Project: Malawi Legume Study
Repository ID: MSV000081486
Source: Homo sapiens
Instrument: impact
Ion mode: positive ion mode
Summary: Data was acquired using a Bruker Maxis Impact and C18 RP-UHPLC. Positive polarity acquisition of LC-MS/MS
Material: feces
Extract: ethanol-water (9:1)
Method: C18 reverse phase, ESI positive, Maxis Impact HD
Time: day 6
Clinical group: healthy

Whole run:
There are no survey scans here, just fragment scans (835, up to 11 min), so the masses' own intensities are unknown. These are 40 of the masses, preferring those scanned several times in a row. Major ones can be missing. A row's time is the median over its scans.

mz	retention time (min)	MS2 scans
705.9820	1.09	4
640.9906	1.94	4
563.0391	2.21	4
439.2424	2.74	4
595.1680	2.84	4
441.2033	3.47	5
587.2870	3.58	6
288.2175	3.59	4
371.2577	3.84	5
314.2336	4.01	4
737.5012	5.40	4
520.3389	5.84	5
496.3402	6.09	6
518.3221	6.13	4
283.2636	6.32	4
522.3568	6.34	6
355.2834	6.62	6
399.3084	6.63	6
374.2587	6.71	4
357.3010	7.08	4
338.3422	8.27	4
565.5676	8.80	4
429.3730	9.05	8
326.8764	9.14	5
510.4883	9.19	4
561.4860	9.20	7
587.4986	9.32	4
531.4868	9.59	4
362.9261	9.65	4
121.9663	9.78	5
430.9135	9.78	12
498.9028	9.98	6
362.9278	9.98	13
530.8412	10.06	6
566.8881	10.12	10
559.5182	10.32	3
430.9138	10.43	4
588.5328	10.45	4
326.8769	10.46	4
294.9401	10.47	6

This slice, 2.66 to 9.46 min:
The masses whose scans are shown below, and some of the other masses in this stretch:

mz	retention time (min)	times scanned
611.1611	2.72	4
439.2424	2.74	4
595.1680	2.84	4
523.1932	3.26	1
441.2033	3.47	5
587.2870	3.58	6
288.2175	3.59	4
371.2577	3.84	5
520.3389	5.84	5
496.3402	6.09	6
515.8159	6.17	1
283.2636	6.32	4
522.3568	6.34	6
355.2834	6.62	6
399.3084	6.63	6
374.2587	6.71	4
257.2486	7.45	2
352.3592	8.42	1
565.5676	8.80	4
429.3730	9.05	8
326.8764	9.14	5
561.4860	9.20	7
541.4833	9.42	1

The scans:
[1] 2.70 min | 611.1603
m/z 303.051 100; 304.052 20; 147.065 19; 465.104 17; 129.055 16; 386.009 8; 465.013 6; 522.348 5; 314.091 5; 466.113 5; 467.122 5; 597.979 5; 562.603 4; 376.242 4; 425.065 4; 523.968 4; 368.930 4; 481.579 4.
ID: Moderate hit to RUTIN, CC1OC(OCC2OC(Oc3c(-c4ccc(O)c(O)c4)oc4cc(O)cc(O)c4c3=O)C(O)C(O)C2O)C(O)C(O)C1O; C27H30O16 as [M+H]+. The formula is firmer than the structure.
Fragment ions:
- 129.055 C6H9O3+
- 147.065 C6H11O4+
- 303.051 C15H11O7+
- 465.104 C21H21O12+ loss of C6H10O4

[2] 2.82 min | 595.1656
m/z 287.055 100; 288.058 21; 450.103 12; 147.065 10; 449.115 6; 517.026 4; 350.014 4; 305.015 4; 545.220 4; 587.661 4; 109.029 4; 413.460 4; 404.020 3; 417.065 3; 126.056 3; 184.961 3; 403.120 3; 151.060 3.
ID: Composition C27H31O15+; not identified further. (p = 1.00).
Fragment ions:
- 147.065 C6H11O4+
- 287.055 C15H11O6+
- 305.015 C10H9O11+

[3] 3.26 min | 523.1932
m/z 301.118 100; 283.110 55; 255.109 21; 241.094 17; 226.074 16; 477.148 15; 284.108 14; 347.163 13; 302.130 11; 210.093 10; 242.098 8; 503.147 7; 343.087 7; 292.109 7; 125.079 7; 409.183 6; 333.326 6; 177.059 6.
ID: Precursor loses C2H6O to 477.148, C6H8O6 to 347.163. No confident formula. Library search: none.

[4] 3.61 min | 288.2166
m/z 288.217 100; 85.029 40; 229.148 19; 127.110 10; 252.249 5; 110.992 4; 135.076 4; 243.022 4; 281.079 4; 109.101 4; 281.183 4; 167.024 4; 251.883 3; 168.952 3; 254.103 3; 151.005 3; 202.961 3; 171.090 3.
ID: Composition C15H30NO4+; not identified further. (p = 0.99).
Fragment ions:
- 85.029 C4H5O2+
- 109.101 C8H13+ loss of C7H17NO4
- 127.110 C8H15O+ loss of C7H15NO3
- 288.217 C15H30NO4+ precursor

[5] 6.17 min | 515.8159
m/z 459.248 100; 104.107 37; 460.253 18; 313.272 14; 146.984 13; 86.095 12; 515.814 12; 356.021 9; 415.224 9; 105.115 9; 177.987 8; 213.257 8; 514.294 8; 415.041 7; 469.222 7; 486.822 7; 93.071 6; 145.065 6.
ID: Low-mass fragments fit 104.107 C5H14NO+, 93.071 C7H9+, 86.095 C5H12N+. Often a marker: 104.107 (choline); isomers are possible. No confident formula. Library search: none.

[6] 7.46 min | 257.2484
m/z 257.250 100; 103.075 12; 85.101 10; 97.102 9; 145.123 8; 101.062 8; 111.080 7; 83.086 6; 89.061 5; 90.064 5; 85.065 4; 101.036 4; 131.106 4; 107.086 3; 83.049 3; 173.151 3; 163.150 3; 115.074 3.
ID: Likely formula C16H32O2 ([M+H]+, ion C16H33O2+). (p = 1.00). Class: Fatty Acyls.
Chance of each structure for C16H32O2 [M+H]+:
- Methyl pentadecanoate, CCCCCCCCCCCCCCC(=O)OC, p=0.19
- Palmitic acid, CCCCCCCCCCCCCCCC(=O)O, p=0.06
- 9,13-dimethyltetradecanoic acid, CC(C)CCCC(C)CCCCCCCC(=O)O, p=0.05
- 2,8,12-trimethyltridecanoic acid, CC(C)CCCC(C)CCCCCC(C)C(=O)O, p=0.05
- not listed, p=0.65
Fragment ions:
- 83.049 C5H7O+
- 83.086 C6H11+ loss of C10H22O2
- 85.065 C5H9O+ loss of C11H24O
- 85.101 C6H13+ loss of C10H20O2
- 97.102 C7H13+ loss of C9H20O2
- 103.075 C5H11O2+ loss of C11H22
- 107.086 C8H11+
- 111.080 C7H11O+
- 131.106 C7H15O2+ loss of C9H18
- 145.123 C8H17O2+ loss of C8H16
- 257.250 C16H33O2+ precursor

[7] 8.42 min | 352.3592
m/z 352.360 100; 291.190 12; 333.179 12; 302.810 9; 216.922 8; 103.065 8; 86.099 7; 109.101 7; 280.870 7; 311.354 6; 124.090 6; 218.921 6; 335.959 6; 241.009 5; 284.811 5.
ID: Ion formula probably C23H46NO+. This scan alone may not settle the call.

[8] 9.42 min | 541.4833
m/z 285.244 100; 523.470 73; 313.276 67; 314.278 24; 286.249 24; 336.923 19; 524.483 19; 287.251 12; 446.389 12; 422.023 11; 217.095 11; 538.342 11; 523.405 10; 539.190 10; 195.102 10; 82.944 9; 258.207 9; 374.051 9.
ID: Likely formula C33H64O5 ([M+H]+, ion C33H65O5+). (p = 0.74).
Fragment ions:
- 195.102 C11H15O3+
- 285.244 C17H33O3+
- 313.276 C19H37O3+
- 523.470 C33H63O4+ loss of H2O

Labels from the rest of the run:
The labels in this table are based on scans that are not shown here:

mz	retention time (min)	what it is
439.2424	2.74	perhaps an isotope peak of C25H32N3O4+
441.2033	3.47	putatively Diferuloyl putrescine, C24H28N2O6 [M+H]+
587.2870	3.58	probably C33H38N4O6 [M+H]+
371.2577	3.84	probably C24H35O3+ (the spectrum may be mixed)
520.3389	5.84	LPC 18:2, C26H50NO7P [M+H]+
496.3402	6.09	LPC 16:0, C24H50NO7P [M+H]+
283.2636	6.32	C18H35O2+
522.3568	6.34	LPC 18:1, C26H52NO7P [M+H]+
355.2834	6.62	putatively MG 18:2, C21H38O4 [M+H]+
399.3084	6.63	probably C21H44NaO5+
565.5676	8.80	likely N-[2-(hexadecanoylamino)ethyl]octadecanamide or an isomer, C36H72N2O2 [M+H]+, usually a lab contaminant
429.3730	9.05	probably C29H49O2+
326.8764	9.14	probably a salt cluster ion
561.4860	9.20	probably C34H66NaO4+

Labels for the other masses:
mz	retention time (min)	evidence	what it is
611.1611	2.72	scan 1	tentatively RUTIN or an isomer, C27H30O16 [M+H]+
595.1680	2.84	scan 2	C27H31O15+
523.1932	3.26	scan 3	unassigned
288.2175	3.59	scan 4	C15H30NO4+
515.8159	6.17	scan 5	unassigned
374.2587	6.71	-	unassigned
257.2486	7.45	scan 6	probably C16H32O2 [M+H]+
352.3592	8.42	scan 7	tentatively C23H46NO+
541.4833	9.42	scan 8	probably C33H64O5 [M+H]+